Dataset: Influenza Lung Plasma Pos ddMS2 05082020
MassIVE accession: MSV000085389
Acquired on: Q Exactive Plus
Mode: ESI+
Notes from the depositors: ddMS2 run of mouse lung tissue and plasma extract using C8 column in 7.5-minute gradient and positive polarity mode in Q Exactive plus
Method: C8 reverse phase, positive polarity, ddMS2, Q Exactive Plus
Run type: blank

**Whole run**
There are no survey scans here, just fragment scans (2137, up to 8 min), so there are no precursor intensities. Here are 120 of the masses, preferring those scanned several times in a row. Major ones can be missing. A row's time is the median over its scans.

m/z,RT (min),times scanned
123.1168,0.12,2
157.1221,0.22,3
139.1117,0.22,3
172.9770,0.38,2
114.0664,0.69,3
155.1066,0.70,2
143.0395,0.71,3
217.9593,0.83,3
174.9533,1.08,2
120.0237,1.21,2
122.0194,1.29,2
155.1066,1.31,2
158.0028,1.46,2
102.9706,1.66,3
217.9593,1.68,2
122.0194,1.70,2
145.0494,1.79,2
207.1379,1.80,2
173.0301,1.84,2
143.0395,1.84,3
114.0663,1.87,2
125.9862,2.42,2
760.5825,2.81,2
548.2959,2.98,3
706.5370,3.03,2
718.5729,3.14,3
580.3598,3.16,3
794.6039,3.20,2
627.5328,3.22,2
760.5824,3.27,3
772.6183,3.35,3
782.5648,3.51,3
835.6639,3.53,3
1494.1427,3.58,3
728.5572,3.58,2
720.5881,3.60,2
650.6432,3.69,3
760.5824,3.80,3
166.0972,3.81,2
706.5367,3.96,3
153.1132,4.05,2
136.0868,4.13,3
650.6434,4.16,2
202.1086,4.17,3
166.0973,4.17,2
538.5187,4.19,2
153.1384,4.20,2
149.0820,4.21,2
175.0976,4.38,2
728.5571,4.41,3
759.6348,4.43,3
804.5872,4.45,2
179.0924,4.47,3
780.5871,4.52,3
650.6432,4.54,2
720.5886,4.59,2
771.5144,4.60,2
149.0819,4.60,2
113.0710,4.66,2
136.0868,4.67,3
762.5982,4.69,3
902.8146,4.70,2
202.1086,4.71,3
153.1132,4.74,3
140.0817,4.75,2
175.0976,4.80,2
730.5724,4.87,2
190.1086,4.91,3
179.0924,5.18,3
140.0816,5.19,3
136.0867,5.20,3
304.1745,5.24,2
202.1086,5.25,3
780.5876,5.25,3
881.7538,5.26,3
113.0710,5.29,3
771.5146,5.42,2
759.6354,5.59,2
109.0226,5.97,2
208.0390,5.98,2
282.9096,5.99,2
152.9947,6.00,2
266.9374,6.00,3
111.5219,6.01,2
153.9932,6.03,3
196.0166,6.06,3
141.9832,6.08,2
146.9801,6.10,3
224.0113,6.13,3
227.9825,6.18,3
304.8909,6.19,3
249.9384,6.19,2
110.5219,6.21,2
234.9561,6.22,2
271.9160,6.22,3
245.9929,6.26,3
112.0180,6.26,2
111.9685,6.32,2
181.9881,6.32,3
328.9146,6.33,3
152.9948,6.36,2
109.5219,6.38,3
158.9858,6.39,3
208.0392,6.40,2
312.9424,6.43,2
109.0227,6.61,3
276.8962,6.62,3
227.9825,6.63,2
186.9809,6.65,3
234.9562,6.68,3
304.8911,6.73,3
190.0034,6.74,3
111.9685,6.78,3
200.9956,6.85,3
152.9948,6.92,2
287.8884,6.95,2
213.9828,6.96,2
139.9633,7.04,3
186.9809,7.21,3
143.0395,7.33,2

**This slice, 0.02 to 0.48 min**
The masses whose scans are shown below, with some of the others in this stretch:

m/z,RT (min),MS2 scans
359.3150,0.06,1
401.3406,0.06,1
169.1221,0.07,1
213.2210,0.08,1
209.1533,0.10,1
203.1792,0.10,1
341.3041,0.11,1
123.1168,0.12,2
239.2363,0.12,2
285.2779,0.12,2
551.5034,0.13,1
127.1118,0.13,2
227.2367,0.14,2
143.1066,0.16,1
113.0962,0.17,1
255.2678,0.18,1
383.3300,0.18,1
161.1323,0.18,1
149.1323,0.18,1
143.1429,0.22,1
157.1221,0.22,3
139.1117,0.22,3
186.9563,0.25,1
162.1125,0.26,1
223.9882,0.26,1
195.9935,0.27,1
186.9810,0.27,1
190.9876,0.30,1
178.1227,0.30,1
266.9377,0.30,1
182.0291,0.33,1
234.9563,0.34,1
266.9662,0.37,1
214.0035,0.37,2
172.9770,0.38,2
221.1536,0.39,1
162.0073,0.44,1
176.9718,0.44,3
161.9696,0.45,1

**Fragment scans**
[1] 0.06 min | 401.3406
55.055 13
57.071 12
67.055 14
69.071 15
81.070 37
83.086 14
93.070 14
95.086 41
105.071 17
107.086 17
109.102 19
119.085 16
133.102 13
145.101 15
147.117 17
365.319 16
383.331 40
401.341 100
[M+H]+ of C27H44O2; a weak lead is 7-Oxocholesterol, CC(C)CCCC(C)C1CCC2C3C(=O)C=C4CC(O)CCC4(C)C3CCC12C or something close to it. Likely class: Steroids and steroid derivatives.
Assigned peaks:
55.055 C4H7+
57.071 C4H9+
67.055 C5H7+
69.071 C5H9+
81.070 C6H9+
83.086 C6H11+
93.070 C7H9+
95.086 C7H11+
105.071 C8H9+
107.086 C8H11+
109.102 C8H13+
119.085 C9H11+
133.102 C10H13+
145.101 C11H13+
147.117 C11H15+
401.341 C27H45O2+ precursor

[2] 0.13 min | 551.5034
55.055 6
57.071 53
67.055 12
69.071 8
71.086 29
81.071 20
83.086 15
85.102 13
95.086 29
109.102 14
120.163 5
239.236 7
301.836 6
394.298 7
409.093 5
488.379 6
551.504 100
Tentative composition C35H67O4+.
Assigned peaks:
55.055 C4H7+
57.071 C4H9+
67.055 C5H7+
69.071 C5H9+
71.086 C5H11+
81.071 C6H9+
83.086 C6H11+
85.102 C6H13+
95.086 C7H11+
109.102 C8H13+
551.504 C35H67O4+ precursor

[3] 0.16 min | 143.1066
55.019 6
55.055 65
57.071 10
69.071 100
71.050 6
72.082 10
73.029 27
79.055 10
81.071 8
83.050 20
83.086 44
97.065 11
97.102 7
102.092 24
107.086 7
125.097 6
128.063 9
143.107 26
Likely formula C8H14O2 ([M+H]+, ion C8H15O2+). Likely class: Lactones.
Assigned peaks:
55.019 C3H3O+ loss of C5H12O
55.055 C4H7+ loss of C4H8O2
57.071 C4H9+ loss of C4H6O2
69.071 C5H9+ loss of C3H6O2
71.050 C4H7O+ loss of C4H8O
73.029 C3H5O2+ loss of C5H10
79.055 C6H7+
81.071 C6H9+ loss of C2H6O2
83.050 C5H7O+ loss of C3H8O
83.086 C6H11+ loss of C2H4O2
97.065 C6H9O+ loss of C2H6O
97.102 C7H13+ loss of CH2O2
107.086 C8H11+ loss of 2 H2O
125.097 C8H13O+ loss of H2O
143.107 C8H15O2+ precursor
Possible structures for C8H14O2 [M+H]+ (probability):
gamma-Octanolactone, CCCCC1CCC(=O)O1, p=21%
CCCC1CCCC(=O)O1, p=15%
5-butan-2-yloxolan-2-one, CCC(C)C1CCC(=O)O1, p=3%
other, p=61%

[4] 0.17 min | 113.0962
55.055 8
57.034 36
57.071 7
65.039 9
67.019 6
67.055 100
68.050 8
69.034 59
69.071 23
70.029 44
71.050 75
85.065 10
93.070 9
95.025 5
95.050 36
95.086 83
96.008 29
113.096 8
Likely formula C7H12O ([M+H]+, ion C7H13O+). Likely class: Organooxygen compounds.
Assigned peaks:
55.055 C4H7+ loss of C3H6O
57.034 C3H5O+ loss of C4H8
57.071 C4H9+ loss of C3H4O
65.039 C5H5+
67.055 C5H7+ loss of C2H6O
69.034 C4H5O+ loss of C3H8
69.071 C5H9+ loss of C2H4O
71.050 C4H7O+ loss of C3H6
85.065 C5H9O+ loss of C2H4
95.086 C7H11+ loss of H2O
113.096 C7H13O+ precursor
Possible structures for C7H12O [M+H]+ (probability):
4-Heptenal, CCC=CCCC=O, p=26%
2-methylcyclohexanone, CC1CCCCC1=O, p=7%
1-Hepten-3-one, C=CC(=O)CCCC, p=5%
1,6-Heptadien-4-ol, C=CCC(O)CC=C, p=3%
other, p=59%

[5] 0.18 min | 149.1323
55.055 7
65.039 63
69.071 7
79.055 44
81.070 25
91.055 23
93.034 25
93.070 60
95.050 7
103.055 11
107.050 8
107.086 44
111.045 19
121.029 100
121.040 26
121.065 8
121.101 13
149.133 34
Composition C11H17+; not identified further.
Assigned peaks:
55.055 C4H7+ loss of C7H10
65.039 C5H5+ loss of C6H12
69.071 C5H9+ loss of C6H8
79.055 C6H7+ loss of C5H10
81.070 C6H9+ loss of C5H8
91.055 C7H7+ loss of C4H10
93.070 C7H9+ loss of C4H8
107.086 C8H11+ loss of C3H6
121.101 C9H13+ loss of C2H4
149.133 C11H17+ precursor

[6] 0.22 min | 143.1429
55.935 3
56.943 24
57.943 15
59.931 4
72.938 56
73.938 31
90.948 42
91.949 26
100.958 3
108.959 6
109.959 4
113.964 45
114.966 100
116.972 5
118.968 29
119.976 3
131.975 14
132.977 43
Likely inorganic or metal-containing ion.

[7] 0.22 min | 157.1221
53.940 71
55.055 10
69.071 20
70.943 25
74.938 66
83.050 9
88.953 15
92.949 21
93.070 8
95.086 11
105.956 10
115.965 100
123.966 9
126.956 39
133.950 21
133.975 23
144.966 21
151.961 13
Tentative composition C9H17O2+. Much of the strong signal is not assigned to this ion.

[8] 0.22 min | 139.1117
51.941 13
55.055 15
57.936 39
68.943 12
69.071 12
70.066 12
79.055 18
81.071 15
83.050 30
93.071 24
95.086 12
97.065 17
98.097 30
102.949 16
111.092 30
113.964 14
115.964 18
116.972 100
Precursor loses C3H6 to 97.065, C2H6O to 93.071, C4H8 to 83.050. Low-mass fragments fit 111.092 C6H11N2+, 98.097 C6H12N+, 97.065 C6H9O+, 95.086 C7H11+, 93.071 C7H9+, 83.050 C5H7O+, 81.071 C6H9+, 79.055 C6H7+, 70.066 C4H8N+, 69.071 C5H9+.

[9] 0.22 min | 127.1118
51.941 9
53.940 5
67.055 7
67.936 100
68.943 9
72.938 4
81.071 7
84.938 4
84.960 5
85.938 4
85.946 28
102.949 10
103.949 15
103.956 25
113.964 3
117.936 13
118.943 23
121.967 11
Tentative composition C8H15O+. Much of the strong signal is not assigned to this ion.

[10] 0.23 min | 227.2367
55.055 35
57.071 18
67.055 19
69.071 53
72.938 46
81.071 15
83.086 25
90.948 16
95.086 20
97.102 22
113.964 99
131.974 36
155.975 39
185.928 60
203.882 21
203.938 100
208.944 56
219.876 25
Composition C15H31O+; not identified further. A better scan would help confirm this. Much of the strong signal is not assigned to this ion.

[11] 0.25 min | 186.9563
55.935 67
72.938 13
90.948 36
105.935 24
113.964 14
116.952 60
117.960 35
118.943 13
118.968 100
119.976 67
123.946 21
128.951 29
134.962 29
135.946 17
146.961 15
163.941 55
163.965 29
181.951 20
Likely inorganic or metal-containing ion.

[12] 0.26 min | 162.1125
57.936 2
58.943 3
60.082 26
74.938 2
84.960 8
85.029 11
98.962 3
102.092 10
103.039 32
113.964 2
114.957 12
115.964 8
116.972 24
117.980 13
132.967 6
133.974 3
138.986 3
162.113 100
Tentative composition C7H16NO3+. A better scan would help confirm this.
Assigned peaks:
60.082 C3H10N+
85.029 C4H5O2+
102.092 C5H12NO+ loss of C2H4O2
103.039 C4H7O3+ loss of C3H9N
162.113 C7H16NO3+ precursor

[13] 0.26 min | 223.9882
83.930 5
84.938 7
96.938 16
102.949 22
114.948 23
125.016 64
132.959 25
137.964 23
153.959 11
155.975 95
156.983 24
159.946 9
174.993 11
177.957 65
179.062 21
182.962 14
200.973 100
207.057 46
Likely inorganic or metal-containing ion.

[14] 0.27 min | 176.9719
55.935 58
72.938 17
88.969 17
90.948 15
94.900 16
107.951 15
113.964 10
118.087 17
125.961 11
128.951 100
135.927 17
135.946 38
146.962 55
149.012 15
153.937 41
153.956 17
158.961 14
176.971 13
Likely inorganic or metal-containing ion.

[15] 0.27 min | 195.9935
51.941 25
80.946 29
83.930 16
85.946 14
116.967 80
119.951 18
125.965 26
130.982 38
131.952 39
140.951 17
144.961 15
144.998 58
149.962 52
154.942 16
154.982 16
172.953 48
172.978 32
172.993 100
Likely inorganic or metal-containing ion.

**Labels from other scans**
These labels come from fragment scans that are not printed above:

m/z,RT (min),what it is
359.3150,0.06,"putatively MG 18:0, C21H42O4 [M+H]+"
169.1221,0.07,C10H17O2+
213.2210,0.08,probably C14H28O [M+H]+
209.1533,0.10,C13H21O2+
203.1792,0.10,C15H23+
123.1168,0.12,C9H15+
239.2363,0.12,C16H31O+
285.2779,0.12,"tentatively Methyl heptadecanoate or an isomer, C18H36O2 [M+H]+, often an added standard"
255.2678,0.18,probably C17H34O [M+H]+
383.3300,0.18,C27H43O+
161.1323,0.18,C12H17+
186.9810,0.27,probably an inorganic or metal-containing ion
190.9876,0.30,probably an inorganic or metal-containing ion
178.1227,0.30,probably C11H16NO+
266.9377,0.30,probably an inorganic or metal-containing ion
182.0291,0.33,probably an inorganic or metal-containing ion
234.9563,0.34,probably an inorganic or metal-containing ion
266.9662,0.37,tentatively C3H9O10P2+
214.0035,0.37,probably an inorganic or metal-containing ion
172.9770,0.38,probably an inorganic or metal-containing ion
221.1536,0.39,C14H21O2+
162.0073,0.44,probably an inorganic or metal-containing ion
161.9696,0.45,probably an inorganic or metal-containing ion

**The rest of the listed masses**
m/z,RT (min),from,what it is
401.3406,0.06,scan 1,"tentatively 7-Oxocholesterol or an isomer, C27H44O2 [M+H]+"
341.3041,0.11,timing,probably [M+H-H2O]+ of the molecule that gives 359.3150 (putatively MG 18:0)
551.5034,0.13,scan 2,tentatively C35H67O4+
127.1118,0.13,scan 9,tentatively C8H15O+ (the spectrum may be mixed)
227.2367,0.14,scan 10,probably C15H31O+ (the spectrum may be mixed)
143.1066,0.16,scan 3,probably C8H14O2 [M+H]+
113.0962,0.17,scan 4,probably C7H12O [M+H]+
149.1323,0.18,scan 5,C11H17+
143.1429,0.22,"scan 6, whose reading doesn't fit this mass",no label
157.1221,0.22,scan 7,tentatively C9H17O2+ (the spectrum may be mixed)
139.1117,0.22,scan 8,no label
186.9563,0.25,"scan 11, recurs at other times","probably an inorganic or metal-containing ion (perhaps background, or a peak's tail)"
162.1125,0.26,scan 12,tentatively C7H16NO3+
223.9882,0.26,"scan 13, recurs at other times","probably an inorganic or metal-containing ion (perhaps background, or a peak's tail)"
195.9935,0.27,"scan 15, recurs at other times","probably an inorganic or metal-containing ion (perhaps background, or a peak's tail)"
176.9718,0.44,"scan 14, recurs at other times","probably an inorganic or metal-containing ion (perhaps background, or a peak's tail)"

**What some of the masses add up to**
- At 0.06 min, 2 masses probably come from one molecule, putatively MG 18:0 (C21H42O4): 359.3150 [M+H]+ and 341.3041 [M+H-H2O]+.